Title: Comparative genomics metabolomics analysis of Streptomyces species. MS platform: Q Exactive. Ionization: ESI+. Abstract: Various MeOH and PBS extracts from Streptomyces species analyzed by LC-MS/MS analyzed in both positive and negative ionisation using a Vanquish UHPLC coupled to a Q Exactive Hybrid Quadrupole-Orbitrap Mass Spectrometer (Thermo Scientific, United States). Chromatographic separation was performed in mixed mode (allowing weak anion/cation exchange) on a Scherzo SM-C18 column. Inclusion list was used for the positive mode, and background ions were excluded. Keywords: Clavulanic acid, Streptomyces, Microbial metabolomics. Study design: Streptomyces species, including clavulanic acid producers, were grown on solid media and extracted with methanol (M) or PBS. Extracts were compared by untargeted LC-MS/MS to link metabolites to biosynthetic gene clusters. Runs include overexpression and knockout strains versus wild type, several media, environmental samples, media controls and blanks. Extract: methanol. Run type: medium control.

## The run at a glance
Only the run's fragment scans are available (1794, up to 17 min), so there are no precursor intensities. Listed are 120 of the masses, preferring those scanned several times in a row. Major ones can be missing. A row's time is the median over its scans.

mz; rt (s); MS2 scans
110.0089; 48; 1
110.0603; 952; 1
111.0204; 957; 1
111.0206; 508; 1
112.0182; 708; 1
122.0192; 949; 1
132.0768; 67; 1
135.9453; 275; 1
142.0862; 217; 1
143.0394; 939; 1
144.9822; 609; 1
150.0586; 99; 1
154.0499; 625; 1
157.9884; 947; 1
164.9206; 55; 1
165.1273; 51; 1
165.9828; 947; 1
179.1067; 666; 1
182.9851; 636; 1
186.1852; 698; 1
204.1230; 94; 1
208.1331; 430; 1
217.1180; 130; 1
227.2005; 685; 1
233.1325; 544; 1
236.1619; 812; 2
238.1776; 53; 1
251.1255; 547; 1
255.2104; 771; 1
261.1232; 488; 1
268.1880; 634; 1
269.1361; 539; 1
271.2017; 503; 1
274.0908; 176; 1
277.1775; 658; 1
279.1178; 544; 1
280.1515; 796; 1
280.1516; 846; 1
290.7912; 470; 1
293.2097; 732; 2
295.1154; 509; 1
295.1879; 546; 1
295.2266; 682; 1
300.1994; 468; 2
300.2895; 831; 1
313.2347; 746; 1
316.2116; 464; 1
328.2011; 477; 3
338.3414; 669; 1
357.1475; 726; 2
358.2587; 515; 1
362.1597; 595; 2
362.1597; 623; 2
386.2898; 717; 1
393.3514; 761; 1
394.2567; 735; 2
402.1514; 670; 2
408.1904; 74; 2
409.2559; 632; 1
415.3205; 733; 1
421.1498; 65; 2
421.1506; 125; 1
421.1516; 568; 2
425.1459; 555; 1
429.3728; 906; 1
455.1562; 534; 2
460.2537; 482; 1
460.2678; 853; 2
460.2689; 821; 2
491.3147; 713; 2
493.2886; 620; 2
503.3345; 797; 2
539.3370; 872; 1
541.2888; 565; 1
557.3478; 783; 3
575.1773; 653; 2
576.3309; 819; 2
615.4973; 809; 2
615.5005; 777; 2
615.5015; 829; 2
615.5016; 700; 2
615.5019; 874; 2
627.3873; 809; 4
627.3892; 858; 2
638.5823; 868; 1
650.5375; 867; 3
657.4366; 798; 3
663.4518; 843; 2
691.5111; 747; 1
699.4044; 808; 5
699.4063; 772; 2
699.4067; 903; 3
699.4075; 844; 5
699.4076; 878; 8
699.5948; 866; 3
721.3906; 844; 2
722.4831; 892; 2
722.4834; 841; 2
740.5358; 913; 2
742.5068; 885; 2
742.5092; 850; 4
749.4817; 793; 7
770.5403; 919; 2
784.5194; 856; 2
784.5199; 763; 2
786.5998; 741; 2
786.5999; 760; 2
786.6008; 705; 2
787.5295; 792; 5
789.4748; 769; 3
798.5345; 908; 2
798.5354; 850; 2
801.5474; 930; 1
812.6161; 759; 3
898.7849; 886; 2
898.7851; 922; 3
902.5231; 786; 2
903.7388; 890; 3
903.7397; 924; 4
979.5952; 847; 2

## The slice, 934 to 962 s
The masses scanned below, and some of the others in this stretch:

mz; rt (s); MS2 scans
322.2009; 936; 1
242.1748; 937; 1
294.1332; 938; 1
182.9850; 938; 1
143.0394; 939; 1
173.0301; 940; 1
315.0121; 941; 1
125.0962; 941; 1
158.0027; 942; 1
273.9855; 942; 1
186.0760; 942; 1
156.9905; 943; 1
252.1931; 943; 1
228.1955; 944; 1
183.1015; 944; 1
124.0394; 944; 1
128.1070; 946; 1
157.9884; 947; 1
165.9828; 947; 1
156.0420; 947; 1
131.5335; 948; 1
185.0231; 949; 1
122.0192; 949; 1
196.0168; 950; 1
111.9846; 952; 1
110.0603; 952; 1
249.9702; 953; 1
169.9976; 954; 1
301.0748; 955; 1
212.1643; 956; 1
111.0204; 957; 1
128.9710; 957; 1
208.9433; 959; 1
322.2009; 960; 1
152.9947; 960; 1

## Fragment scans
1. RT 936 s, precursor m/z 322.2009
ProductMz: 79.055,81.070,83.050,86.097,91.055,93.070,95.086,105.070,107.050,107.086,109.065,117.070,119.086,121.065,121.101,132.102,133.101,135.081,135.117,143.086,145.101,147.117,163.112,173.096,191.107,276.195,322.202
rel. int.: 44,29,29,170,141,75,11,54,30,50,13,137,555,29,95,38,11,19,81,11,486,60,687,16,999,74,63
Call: Neutral formula C18H27NO4 ([M+H]+); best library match CFA-L-isoleucine, SMILES CCC1C=C(C(=O)NC(C(=O)O)C(C)CC)C2CCC(=O)C2C1. Ambiguous: CCC1CC2C(=O)CCC2C(C(=O)N=C(C(=O)O)C(C)CC)C1 fits too. (Carboxylic acids and derivatives).
Assigned peaks:
- 322.202: C18H28NO4+ (precursor)
- 191.107: C12H15O2+
- 173.096: C12H13O+
- 163.112: C11H15O+
- 147.117: C11H15+
- 145.101: C11H13+
- 143.086: C11H11+
- 135.117: C10H15+
- 135.081: C9H11O+
- 132.102: C6H14NO2+
- 121.101: C9H13+
- 121.065: C8H9O+
- 119.086: C9H11+
- 117.070: C9H9+
- 109.065: C7H9O+
- 107.086: C8H11+
- 107.050: C7H7O+
- 105.070: C8H9+
- 95.086: C7H11+
- 93.070: C7H9+
- 91.055: C7H7+
- 86.097: C5H12N+
- 83.050: C5H7O+
- 81.070: C6H9+
- 79.055: C6H7+

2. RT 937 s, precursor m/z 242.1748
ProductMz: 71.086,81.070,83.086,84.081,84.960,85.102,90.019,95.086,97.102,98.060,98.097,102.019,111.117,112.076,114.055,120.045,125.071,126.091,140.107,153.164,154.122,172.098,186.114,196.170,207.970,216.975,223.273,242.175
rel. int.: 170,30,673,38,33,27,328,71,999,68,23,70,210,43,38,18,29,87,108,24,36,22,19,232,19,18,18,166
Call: C13H24NO3+; most likely C13H23NO3 as [M+H]+. No structure assigned. Class: Carboxylic acids and derivatives.
Possible structures for C13H23NO3 [M+H]+ (probability):
- C=CCCCCCCCCCNC(=O)C(=O)O (in silico): 19%
- other: 81%
Assigned peaks:
- 242.175: C13H24NO3+ (precursor)
- 196.170: C12H22NO+
- 140.107: C8H14NO+
- 126.091: C7H12NO+
- 112.076: C6H10NO+
- 111.117: C8H15+
- 102.019: C3H4NO3+
- 98.060: C5H8NO+
- 97.102: C7H13+
- 95.086: C7H11+
- 90.019: C2H4NO3+
- 83.086: C6H11+
- 71.086: C5H11+

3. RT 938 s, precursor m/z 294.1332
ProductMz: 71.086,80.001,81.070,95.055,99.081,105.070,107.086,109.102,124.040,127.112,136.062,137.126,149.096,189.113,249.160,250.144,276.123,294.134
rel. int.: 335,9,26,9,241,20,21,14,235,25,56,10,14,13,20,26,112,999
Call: Composition C15H20NO5+; not identified further.
Assigned peaks:
- 294.134: C15H20NO5+ (precursor)
- 276.123: C15H18NO4+
- 250.144: C14H20NO3+
- 149.096: C10H13O+
- 127.112: C8H15O+
- 124.040: C6H6NO2+
- 109.102: C8H13+
- 107.086: C8H11+
- 105.070: C8H9+
- 99.081: C6H11O+
- 81.070: C6H9+
- 71.086: C5H11+

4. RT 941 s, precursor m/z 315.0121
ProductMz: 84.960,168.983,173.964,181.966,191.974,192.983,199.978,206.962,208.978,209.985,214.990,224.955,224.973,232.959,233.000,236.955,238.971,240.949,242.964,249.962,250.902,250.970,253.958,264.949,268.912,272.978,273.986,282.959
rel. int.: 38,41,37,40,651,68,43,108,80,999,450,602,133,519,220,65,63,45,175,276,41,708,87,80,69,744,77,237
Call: Reads as inorganic or metal-containing ion.

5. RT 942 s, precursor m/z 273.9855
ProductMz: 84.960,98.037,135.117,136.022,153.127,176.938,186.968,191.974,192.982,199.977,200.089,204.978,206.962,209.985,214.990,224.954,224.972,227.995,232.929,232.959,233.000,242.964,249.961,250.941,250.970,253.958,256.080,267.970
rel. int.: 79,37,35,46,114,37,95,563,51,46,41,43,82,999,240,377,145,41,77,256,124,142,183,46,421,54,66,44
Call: Reads as inorganic or metal-containing ion.

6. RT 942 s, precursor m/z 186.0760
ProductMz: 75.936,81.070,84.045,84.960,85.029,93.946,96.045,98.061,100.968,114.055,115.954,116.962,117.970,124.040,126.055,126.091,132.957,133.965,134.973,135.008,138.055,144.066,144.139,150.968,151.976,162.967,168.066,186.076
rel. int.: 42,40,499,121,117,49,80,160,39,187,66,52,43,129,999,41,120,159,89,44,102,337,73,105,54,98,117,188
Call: Composition C8H12NO4+; not identified further.
Assigned peaks:
- 186.076: C8H12NO4+ (precursor)
- 168.066: C8H10NO3+
- 144.066: C6H10NO3+
- 138.055: C7H8NO2+
- 126.055: C6H8NO2+
- 124.040: C6H6NO2+
- 114.055: C5H8NO2+
- 98.061: C5H8NO+
- 96.045: C5H6NO+
- 85.029: C4H5O2+
- 84.045: C4H6NO+

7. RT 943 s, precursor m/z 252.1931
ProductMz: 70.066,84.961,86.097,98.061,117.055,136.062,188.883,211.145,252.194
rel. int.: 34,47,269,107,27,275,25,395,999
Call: Small ions: 136.062 C5H6N5+, 86.097 C5H12N+, 70.066 C4H8N+.

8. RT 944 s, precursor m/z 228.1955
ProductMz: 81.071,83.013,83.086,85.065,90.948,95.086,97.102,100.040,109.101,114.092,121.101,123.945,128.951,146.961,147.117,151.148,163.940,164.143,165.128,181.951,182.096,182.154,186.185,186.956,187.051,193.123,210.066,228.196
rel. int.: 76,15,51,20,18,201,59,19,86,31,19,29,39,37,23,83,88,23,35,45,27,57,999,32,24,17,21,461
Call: C13H26NO2+; most likely C13H25NO2 as [M+H]+. No structure assigned.
Possible structures for C13H25NO2 [M+H]+ (probability):
- N-(9-methyl-8-oxodecyl)acetamide, CC(=O)NCCCCCCCC(=O)C(C)C: 14%
- N-(10-oxoundecyl)acetamide, CC(=O)CCCCCCCCCNC(C)=O: 13%
- CCCC(O)CC1CCCC(CC(C)=O)N1: 12%
- N-(8-oxoundecyl)acetamide, CCCC(=O)CCCCCCCNC(C)=O: 4%
- other: 57%
Assigned peaks:
- 228.196: C13H26NO2+ (precursor)
- 186.185: C11H24NO+
- 182.154: C11H20NO+
- 151.148: C11H19+
- 109.101: C8H13+
- 97.102: C7H13+
- 95.086: C7H11+
- 83.086: C6H11+
- 81.071: C6H9+

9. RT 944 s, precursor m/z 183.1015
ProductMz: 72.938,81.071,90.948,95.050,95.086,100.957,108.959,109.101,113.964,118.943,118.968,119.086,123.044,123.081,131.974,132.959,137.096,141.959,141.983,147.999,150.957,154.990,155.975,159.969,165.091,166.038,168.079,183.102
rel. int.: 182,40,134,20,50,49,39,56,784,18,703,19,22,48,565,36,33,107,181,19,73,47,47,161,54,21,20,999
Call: C10H15O3+; most likely C10H14O3 as [M+H]+. No structure assigned. Some main peaks are unassigned, so the spectrum may be mixed.

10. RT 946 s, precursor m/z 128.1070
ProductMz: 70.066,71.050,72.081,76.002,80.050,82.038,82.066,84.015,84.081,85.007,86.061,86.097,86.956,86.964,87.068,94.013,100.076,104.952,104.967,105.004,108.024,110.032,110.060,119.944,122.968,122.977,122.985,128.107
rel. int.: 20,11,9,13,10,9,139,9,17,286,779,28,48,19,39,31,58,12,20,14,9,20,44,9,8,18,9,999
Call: Composition C7H14NO+; not identified further.
Assigned peaks:
- 128.107: C7H14NO+ (precursor)
- 100.076: C5H10NO+
- 86.061: C4H8NO+
- 82.066: C5H8N+

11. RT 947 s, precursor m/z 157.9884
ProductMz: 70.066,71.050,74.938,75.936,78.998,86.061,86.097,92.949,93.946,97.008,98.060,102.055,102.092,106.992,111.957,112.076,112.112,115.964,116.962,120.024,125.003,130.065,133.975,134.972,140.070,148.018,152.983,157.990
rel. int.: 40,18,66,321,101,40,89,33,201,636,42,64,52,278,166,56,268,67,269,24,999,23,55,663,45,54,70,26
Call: Reads as inorganic or metal-containing ion. A better scan would help confirm this.

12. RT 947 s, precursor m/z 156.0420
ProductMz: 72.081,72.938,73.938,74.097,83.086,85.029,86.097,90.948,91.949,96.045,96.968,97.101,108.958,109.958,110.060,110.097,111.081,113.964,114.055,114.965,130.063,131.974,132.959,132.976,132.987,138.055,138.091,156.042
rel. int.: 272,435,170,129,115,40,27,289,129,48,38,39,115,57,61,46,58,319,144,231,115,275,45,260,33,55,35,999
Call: Reads as inorganic or metal-containing ion.

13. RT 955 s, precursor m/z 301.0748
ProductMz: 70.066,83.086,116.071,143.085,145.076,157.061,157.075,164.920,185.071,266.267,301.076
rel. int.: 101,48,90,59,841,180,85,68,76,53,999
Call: Ion formula probably C14H13N4O2S+. A better scan would help confirm this.
Assigned peaks:
- 301.076: C14H13N4O2S+ (precursor)
- 185.071: C11H9N2O+
- 157.075: C10H9N2+
- 145.076: C9H9N2+
- 143.085: C11H11+
- 70.066: C4H8N+

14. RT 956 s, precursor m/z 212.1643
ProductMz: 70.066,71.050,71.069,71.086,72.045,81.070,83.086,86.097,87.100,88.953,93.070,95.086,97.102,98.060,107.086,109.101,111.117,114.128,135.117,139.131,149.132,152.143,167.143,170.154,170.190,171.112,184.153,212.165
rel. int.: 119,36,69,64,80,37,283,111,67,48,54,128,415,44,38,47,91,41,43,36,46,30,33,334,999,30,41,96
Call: Ion formula probably C12H22NO2+.
Assigned peaks:
- 212.165: C12H22NO2+ (precursor)
- 170.154: C10H20NO+
- 149.132: C11H17+
- 135.117: C10H15+
- 114.128: C7H16N+
- 111.117: C8H15+
- 109.101: C8H13+
- 98.060: C5H8NO+
- 97.102: C7H13+
- 95.086: C7H11+
- 93.070: C7H9+
- 86.097: C5H12N+
- 83.086: C6H11+
- 72.045: C3H6NO+
- 71.086: C5H11+
- 70.066: C4H8N+

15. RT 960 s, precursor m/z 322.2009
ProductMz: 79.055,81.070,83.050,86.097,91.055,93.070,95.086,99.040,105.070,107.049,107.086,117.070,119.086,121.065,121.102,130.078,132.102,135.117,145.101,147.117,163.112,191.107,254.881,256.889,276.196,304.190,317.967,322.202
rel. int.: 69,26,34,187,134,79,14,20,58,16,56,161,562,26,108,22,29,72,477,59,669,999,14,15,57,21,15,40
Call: Likely CFA-L-isoleucine, CCC1C=C(C(=O)NC(C(=O)O)C(C)CC)C2CCC(=O)C2C1 or a close isomer (C18H27NO4, [M+H]+). Class: Carboxylic acids and derivatives.
Possible structures for C18H27NO4 [M+H]+ (probability):
- CFA-L-isoleucine, CCC1C=C(C(=O)NC(C(=O)O)C(C)CC)C2CCC(=O)C2C1: 44%
- other: 56%
Assigned peaks:
- 322.202: C18H28NO4+ (precursor)
- 276.196: C17H26NO2+
- 191.107: C12H15O2+
- 163.112: C11H15O+
- 147.117: C11H15+
- 145.101: C11H13+
- 135.117: C10H15+
- 121.102: C9H13+
- 119.086: C9H11+
- 117.070: C9H9+
- 107.086: C8H11+
- 105.070: C8H9+
- 93.070: C7H9+
- 91.055: C7H7+
- 86.097: C5H12N+
- 79.055: C6H7+

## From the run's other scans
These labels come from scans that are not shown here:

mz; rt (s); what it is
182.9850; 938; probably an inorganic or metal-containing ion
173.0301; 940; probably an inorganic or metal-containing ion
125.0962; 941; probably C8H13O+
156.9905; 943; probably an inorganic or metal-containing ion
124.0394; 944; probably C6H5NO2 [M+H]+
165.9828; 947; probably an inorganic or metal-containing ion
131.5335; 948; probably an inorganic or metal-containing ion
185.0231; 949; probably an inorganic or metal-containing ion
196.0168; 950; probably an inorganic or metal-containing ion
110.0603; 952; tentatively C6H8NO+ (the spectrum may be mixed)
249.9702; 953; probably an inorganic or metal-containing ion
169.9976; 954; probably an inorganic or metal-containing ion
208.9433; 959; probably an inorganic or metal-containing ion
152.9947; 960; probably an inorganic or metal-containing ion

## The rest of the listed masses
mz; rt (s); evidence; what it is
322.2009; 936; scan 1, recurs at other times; putatively CFA-L-isoleucine or an isomer, C18H27NO4 [M+H]+ (perhaps background, or a peak's tail)
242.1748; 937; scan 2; probably C13H23NO3 [M+H]+
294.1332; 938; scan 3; C15H20NO5+
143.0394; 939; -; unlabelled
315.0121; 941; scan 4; probably an inorganic or metal-containing ion
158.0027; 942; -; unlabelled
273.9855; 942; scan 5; probably an inorganic or metal-containing ion
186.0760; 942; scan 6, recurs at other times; C8H12NO4+ (perhaps background, or a peak's tail)
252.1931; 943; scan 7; unlabelled
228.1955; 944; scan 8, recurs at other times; probably C13H25NO2 [M+H]+ (perhaps background, or a peak's tail)
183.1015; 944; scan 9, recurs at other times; probably C10H14O3 [M+H]+ (the spectrum may be mixed) (perhaps background, or a peak's tail)
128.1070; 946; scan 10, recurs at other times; C7H14NO+ (perhaps background, or a peak's tail)
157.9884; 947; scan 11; probably an inorganic or metal-containing ion
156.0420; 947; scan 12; probably an inorganic or metal-containing ion
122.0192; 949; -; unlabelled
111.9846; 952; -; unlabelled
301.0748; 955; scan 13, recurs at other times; tentatively C14H13N4O2S+ (perhaps background, or a peak's tail)
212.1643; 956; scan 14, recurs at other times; tentatively C12H22NO2+ (perhaps background, or a peak's tail)
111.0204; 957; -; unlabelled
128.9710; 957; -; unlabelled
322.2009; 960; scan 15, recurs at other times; likely CFA-L-isoleucine or an isomer, C18H27NO4 [M+H]+ (perhaps background, or a peak's tail)